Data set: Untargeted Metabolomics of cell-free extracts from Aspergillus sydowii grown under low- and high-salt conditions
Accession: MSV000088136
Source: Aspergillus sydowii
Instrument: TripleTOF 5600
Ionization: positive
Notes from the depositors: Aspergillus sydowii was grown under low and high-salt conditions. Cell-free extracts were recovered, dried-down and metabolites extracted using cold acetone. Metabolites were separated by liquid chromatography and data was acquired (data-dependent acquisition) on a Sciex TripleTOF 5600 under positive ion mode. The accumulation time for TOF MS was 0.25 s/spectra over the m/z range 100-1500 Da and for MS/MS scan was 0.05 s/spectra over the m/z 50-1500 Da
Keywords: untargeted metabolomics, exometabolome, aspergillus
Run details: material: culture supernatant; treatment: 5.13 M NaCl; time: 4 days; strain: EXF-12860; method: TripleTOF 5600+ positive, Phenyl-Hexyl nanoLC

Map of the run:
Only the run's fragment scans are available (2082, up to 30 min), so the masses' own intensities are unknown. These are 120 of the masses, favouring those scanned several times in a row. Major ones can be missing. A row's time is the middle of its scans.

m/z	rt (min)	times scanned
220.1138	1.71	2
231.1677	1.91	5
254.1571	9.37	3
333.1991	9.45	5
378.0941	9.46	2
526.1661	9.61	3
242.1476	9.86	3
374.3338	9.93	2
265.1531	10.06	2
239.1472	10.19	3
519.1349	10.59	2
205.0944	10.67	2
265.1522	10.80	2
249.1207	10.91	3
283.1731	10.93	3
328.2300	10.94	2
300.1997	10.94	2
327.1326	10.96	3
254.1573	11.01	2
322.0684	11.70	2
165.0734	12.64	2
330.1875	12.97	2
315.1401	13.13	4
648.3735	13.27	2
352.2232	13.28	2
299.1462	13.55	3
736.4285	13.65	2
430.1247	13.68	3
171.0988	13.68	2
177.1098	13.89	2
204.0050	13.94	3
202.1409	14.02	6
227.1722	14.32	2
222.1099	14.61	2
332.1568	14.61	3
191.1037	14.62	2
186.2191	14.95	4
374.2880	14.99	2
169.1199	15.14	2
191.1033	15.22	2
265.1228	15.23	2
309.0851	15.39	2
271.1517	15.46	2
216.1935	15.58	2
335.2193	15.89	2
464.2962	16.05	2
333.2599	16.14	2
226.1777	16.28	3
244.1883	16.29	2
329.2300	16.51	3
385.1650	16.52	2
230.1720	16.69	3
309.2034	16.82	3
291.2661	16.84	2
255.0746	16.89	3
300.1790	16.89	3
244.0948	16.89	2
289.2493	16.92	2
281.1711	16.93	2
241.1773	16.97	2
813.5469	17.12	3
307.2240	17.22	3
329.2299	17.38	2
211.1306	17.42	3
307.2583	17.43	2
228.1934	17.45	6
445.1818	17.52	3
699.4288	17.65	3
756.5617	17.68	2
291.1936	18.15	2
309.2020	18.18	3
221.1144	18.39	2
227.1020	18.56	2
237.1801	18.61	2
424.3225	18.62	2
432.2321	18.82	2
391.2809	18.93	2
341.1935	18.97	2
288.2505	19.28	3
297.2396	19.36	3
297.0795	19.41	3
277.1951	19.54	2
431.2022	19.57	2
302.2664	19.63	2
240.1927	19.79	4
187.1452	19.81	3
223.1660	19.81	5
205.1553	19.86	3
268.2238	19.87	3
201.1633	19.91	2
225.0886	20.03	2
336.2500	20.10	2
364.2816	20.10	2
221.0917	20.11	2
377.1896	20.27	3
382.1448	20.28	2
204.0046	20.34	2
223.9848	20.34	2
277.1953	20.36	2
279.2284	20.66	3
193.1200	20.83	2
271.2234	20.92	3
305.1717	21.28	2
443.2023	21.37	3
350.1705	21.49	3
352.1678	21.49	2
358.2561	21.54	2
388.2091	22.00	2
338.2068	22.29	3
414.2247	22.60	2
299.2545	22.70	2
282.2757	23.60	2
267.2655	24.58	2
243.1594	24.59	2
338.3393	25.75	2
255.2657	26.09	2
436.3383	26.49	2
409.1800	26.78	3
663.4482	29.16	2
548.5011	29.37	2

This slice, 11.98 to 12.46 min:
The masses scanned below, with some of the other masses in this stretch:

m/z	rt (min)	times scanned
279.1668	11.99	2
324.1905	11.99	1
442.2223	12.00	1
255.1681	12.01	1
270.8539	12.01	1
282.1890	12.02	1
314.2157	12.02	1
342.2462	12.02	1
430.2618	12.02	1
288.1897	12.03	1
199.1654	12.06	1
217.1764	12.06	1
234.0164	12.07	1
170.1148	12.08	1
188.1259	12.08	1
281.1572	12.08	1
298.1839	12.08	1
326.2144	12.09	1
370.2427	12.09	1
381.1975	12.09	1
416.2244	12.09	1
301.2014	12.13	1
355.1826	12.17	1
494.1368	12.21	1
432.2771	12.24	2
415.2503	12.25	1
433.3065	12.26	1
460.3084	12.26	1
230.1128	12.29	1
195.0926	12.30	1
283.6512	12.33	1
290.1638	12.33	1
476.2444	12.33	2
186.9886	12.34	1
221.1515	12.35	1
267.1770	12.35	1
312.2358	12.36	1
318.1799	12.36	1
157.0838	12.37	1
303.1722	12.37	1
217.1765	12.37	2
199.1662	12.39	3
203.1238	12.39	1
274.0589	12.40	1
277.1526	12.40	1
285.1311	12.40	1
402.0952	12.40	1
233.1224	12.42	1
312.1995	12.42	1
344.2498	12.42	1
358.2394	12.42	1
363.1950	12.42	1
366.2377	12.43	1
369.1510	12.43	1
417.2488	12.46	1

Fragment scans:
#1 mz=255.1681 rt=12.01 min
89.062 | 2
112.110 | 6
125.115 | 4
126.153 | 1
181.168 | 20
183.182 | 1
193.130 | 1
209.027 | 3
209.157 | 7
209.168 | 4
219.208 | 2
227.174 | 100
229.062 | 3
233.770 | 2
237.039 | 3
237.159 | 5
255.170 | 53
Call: Neutral losses: CO to 227.174. Tentative formulas, best first: C13H23N2O3+, score 0.77. The first would be C13H22N2O3 as [M+H]+. Under C13H23N2O3+: assigned ions: 237.159 C13H21N2O2+, 227.174 C12H23N2O2+. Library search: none.

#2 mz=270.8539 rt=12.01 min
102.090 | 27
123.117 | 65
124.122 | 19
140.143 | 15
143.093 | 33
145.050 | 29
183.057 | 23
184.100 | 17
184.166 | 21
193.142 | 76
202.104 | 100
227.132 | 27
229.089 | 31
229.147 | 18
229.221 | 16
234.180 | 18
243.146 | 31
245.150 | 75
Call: Formula: undetermined. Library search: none.

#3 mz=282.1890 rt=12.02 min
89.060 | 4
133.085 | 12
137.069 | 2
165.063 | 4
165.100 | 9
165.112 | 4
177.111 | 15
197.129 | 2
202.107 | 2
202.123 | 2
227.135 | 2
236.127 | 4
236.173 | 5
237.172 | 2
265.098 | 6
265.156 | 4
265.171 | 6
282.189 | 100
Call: Best ion formula, uncertain: C12H28NO6+.
Peak assignments: 282.189 = C12H28NO6+ precursor | 202.107 = C9H16NO4+ | 177.111 = C8H17O4+ | 165.112 = C7H17O4+ | 133.085 = C6H13O3+ | 89.060 = C4H9O2+

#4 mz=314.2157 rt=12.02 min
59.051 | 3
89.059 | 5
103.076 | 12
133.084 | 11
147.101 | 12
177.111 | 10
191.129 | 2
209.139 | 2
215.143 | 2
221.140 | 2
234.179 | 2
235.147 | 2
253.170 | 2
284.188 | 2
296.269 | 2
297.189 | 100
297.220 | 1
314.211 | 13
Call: [M+NH4]+ of C13H28O7; best candidate, uncertain: hexaethylene glycol monomethyl ether, COCCOCCOCCOCCOCCOCCO.
Ranked candidates for C13H28O7 [M+NH4]+: 0.62 hexaethylene glycol monomethyl ether, COCCOCCOCCOCCOCCOCCO | 0.38 something else
Peak assignments: 297.189 = C13H29O7+ (NH3 lost) | 147.101 = C7H15O3+ | 103.076 = C5H11O2+ | 89.059 = C4H9O2+

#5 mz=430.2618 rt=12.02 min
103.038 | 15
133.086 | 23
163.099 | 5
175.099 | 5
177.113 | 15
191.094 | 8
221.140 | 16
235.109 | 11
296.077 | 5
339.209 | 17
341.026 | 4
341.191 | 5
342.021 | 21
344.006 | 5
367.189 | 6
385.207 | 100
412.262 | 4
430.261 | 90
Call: Neutral losses: C2H7N to 385.207. By mass alone: 103.038 C4H7O3+. Formula: undetermined. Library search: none.

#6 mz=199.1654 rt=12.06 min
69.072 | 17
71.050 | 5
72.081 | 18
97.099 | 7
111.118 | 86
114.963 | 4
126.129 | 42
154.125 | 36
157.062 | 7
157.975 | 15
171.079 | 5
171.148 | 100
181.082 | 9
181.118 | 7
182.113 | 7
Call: Formula: undetermined. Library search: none.

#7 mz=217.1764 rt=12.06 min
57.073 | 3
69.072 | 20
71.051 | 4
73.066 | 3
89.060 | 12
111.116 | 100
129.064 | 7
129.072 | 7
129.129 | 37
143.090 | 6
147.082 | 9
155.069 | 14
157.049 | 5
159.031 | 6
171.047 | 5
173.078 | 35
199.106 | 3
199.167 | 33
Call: Neutral losses: H2O to 199.167. Formula: undetermined. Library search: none.

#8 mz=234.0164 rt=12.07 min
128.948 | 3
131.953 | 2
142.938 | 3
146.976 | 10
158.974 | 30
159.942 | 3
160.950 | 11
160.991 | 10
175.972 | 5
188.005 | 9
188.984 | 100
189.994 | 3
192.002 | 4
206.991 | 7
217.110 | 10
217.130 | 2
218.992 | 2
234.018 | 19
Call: Reads as inorganic or metal-containing ion. A better scan would help confirm this.

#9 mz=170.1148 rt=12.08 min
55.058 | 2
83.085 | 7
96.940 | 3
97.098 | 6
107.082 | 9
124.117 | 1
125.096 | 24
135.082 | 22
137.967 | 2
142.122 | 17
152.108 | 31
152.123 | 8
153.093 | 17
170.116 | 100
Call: Neutral losses: CO to 142.122. Formula: undetermined. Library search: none.

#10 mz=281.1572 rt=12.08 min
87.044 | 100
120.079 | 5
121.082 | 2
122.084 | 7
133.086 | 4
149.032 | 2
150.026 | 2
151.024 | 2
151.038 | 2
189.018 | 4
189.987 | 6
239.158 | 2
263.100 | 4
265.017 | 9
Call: The ion is C12H25O7+. This ion alone may not settle the call.
Peak assignments: 87.044 = C4H7O2+

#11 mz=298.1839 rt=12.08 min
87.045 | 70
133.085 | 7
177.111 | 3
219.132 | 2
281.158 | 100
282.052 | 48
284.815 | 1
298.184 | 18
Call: C12H28NO7+; most likely C12H24O7 as [M+NH4]+. No structure assigned.
Ranked candidates for C12H24O7 [M+NH4]+: 0.14 CC(=O)OCCOCCOCCOCCOCCO (in silico) | 0.10 O=CCOCCOCCOCCOCCOCCO | 0.76 something else
Peak assignments: 298.184 = C12H28NO7+ precursor | 281.158 = C12H25O7+ (NH3 lost) | 133.085 = C6H13O3+ | 87.045 = C4H7O2+

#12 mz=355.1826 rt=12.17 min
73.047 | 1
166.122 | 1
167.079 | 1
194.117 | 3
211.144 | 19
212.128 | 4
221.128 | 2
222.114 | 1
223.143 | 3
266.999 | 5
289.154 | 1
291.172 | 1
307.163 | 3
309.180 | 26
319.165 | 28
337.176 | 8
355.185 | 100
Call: Tentatively CC(C)CC1C(=O)N2CCCC2C2(O)OC(C(=O)O)(C(C)C)C(=O)N12 or a related isomer (C17H26N2O6, [M+H]+).
Ranked candidates for C17H26N2O6 [M+H]+: 0.18 CC(C)CC1C(=O)N2CCCC2C2(O)OC(C(=O)O)(C(C)C)C(=O)N12 | 0.82 something else
Peak assignments: 355.185 = C17H27N2O6+ precursor | 337.176 = C17H25N2O5+ (H2O lost) | 319.165 = C17H23N2O4+ (2 H2O lost) | 309.180 = C16H25N2O4+ (CH2O2 lost) | 307.163 = C16H23N2O4+ (CH4O2 lost) | 289.154 = C16H21N2O3+ | 223.143 = C12H19N2O2+ | 221.128 = C12H17N2O2+ | 212.128 = C11H18NO3+ | 211.144 = C11H19N2O2+ | 194.117 = C11H16NO2+

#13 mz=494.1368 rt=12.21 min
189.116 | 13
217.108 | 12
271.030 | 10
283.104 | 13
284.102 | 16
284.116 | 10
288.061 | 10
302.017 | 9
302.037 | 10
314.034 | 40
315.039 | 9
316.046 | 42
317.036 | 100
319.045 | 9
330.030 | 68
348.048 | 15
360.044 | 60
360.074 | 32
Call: Tentative formulas, best first: C21H24N3O11+, score 0.22. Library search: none.

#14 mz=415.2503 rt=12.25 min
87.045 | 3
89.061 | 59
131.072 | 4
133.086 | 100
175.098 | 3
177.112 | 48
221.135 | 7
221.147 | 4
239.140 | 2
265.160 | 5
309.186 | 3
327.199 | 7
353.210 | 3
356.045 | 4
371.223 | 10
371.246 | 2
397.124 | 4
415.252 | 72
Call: [M+H]+, C18H38O10, OCCOCCOCCOCCOCCOCCOCCOCCOCCO, Nonaethylene glycol [level 2]. Class: Organic oxygen compounds / Organooxygen compounds.
Peak assignments: 415.252 = C18H39O10+ precursor | 327.199 = C14H31O8+ (piece *OCCOCCOCCOCCOCCOCCOCCO) | 177.112 = C8H17O4+ (piece *CCOCCOCCOCCO) | 133.086 = C6H13O3+ (piece *CCOCCOCCO) | 87.045 = C4H7O2+

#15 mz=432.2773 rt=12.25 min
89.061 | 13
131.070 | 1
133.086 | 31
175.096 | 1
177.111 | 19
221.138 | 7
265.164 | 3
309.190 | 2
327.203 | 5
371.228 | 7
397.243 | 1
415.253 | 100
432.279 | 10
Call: Elutes with scan 14, and the two masses fit one molecule, C18H38O10, as [M+H]+ there and [M+NH4]+ here. Likely Nonaethylene glycol, OCCOCCOCCOCCOCCOCCOCCOCCOCCO (C18H38O10, [M+NH4]+). Likely class: Organooxygen compounds.
Ranked candidates for C18H38O10 [M+NH4]+: 0.86 Nonaethylene glycol, OCCOCCOCCOCCOCCOCCOCCOCCOCCO | 0.14 something else
Peak assignments: 432.279 = C18H42NO10+ precursor | 415.253 = C18H39O10+ (NH3 lost) | 371.228 = C16H35O9+ (piece *OCCOCCOCCOCCOCCOCCOCCOCCO) | 327.203 = C14H31O8+ (piece *OCCOCCOCCOCCOCCOCCOCCO) | 221.138 = C10H21O5+ (piece *CCOCCOCCOCCOCCO) | 177.111 = C8H17O4+ (piece *CCOCCOCCOCCO) | 133.086 = C6H13O3+ (piece *CCOCCOCCO) | 89.061 = C4H9O2+ (piece *CCOCCO)

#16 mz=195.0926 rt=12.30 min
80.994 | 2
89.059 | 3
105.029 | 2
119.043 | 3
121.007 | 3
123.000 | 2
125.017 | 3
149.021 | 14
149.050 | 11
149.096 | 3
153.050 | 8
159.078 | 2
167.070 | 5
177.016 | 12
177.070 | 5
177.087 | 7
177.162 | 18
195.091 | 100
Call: Formula: undetermined. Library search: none.

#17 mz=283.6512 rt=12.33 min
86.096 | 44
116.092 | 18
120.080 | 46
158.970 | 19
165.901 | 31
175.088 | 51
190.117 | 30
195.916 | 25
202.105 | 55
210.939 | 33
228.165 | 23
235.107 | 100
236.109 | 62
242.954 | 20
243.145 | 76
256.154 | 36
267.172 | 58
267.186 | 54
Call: Formula: undetermined. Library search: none.

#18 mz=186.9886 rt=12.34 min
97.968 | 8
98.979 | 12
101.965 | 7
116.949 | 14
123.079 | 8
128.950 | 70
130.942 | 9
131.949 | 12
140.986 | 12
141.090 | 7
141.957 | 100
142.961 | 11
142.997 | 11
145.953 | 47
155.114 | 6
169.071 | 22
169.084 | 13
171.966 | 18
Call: Reads as inorganic or metal-containing ion.

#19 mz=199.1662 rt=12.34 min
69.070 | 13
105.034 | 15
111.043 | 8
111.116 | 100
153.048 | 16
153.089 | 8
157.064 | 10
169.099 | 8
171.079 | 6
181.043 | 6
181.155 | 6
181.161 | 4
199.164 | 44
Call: Best ion formula, uncertain: C12H23O2+. A better scan would help confirm this.
Ranked candidates: 0.11 1-Octen-3-yl butyrate, C=CC(CCCCC)OC(=O)CCC as [M+H]+ | 0.03 CC(C)C(=O)OCC(C)(C)C(O)C(C)C as [M+H-H2O]+ | 0.86 something else
Peak assignments: 111.116 = C8H15+ (C4H8O2 lost) | 69.070 = C5H9+

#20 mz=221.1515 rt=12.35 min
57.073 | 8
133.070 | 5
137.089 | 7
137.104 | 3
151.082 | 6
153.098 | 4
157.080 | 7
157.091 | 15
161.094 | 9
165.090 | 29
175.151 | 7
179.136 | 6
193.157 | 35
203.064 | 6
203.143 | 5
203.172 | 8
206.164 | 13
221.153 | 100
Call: C14H21O2+; most likely C14H20O2 as [M+H]+. No structure assigned.

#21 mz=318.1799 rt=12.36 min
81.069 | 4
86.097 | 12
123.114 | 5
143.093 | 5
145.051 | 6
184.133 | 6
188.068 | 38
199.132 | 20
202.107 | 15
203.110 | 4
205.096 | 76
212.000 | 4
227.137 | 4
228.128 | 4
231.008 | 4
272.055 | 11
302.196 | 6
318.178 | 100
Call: Tentatively H-ile-trp-oh, CCC(C)C(N)C(=O)NC(Cc1c[nH]c2ccccc12)C(=O)O or a related isomer (C17H23N3O3, [M+H]+).
Ranked candidates for C17H23N3O3 [M+H]+: 0.22 H-ile-trp-oh, CCC(C)C(N)C(=O)NC(Cc1c[nH]c2ccccc12)C(=O)O | 0.06 Leu-Trp, CC(C)CC(N)C(=O)NC(Cc1c[nH]c2ccccc12)C(=O)O | 0.72 something else
Peak assignments: 318.178 = C17H24N3O3+ precursor | 205.096 = C11H13N2O2+ | 199.132 = C11H19O3+ | 184.133 = C10H18NO2+ | 86.097 = C5H12N+ | 81.069 = C6H9+

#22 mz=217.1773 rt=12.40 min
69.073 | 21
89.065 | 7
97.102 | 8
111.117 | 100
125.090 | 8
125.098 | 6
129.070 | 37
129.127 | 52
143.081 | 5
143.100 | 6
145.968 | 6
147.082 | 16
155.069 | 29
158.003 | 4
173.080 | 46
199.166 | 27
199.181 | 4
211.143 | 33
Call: C12H25O3+; most likely C12H24O3 as [M+H]+. No structure assigned.

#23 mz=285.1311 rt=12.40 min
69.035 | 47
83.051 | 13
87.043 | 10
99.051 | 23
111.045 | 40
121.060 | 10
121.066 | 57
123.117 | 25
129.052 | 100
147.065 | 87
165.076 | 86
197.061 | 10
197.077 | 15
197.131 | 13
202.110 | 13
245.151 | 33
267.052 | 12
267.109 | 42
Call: By mass alone: 123.117 C9H15+, 87.043 C4H7O2+. Formula: undetermined. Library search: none.

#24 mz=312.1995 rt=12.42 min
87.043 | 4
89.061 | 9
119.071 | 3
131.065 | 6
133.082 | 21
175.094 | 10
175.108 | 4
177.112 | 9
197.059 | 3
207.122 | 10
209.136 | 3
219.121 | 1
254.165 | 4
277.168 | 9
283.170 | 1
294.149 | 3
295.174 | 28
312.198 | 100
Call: Neutral losses: NH3 to 295.174. By mass alone: 87.043 C4H7O2+. Formula: undetermined. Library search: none.

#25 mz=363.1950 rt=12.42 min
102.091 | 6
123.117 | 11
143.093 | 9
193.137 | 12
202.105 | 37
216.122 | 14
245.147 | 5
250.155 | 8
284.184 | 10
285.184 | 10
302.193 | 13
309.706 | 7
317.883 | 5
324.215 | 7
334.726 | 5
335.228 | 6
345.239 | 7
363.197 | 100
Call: Best ion formula, uncertain: C15H32NaO8+. This ion alone may not settle the call.

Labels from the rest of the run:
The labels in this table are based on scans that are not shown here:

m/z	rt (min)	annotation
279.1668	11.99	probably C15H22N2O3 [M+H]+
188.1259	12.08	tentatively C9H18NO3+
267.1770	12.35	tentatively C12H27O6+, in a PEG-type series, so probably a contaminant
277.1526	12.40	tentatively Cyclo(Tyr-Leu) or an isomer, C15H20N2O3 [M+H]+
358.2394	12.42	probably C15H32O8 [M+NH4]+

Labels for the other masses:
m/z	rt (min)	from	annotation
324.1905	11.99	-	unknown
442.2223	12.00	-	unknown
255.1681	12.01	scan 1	unknown
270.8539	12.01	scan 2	unknown
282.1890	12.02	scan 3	tentatively C12H28NO6+
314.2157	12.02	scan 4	tentatively hexaethylene glycol monomethyl ether, C13H28O7 [M+NH4]+, usually a lab contaminant
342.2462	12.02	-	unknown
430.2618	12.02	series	likely an ethoxylated polymer, one of a series with steps of C2H4O
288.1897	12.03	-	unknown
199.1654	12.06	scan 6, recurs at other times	unknown (perhaps background, or a peak's tail)
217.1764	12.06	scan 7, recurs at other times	unknown (perhaps background, or a peak's tail)
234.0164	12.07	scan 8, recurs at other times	probably an inorganic or metal-containing ion (perhaps background, or a peak's tail)
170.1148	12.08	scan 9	unknown
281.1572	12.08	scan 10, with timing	probably [M+H]+ of the molecule that gives 298.1839 (C12H24O7), in a PEG-type series, so probably a contaminant
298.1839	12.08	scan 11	probably C12H24O7 [M+NH4]+, in a PEG-type series, so probably a contaminant
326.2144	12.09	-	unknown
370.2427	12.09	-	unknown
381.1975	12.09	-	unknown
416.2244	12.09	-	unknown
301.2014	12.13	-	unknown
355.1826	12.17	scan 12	tentatively CC(C)CC1C(=O)N2CCCC2C2(O)OC(C(=O)O)(C(C)C)C(=O)N12 or an isomer, C17H26N2O6 [M+H]+
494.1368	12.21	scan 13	unknown
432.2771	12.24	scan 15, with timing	probably [M+NH4]+ of the molecule that gives 415.2503 (putatively Nonaethylene glycol), usually a lab contaminant
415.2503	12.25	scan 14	putatively Nonaethylene glycol, C18H38O10 [M+H]+, usually a lab contaminant
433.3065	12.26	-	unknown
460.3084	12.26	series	likely an ethoxylated polymer, one of a series with steps of C2H4O
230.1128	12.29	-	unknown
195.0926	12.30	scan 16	unknown
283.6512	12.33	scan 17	unknown
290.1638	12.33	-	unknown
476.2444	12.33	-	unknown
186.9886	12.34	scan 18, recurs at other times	probably an inorganic or metal-containing ion (perhaps background, or a peak's tail)
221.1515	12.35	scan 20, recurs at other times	probably C14H20O2 [M+H]+ (perhaps background, or a peak's tail)
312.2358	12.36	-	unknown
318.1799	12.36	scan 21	tentatively H-ile-trp-oh or an isomer, C17H23N3O3 [M+H]+
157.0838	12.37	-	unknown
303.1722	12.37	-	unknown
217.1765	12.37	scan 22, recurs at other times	probably C12H24O3 [M+H]+ (perhaps background, or a peak's tail)
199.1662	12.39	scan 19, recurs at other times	tentatively C12H23O2+ (perhaps background, or a peak's tail)
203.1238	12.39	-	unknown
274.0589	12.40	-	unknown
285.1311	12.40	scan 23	unknown
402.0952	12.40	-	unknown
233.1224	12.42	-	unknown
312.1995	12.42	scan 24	unknown
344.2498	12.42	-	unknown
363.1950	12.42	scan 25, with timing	probably [M+Na]+ of the molecule that gives 358.2394 (C15H32O8)
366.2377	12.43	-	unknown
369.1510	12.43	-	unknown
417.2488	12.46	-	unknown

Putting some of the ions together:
- At 12.08 min, 2 masses probably come from one molecule, C12H24O7, in a PEG-type series, so probably a contaminant: 298.1839 [M+NH4]+ and 281.1572 [M+H]+.
- At 12.25 min, 2 masses probably come from one molecule, putatively Nonaethylene glycol (C18H38O10), usually a lab contaminant: 415.2503 [M+H]+ and 432.2771 [M+NH4]+.
- At 12.42 min, 2 masses probably come from one molecule, C15H32O8: 358.2394 [M+NH4]+ and 363.1950 [M+Na]+.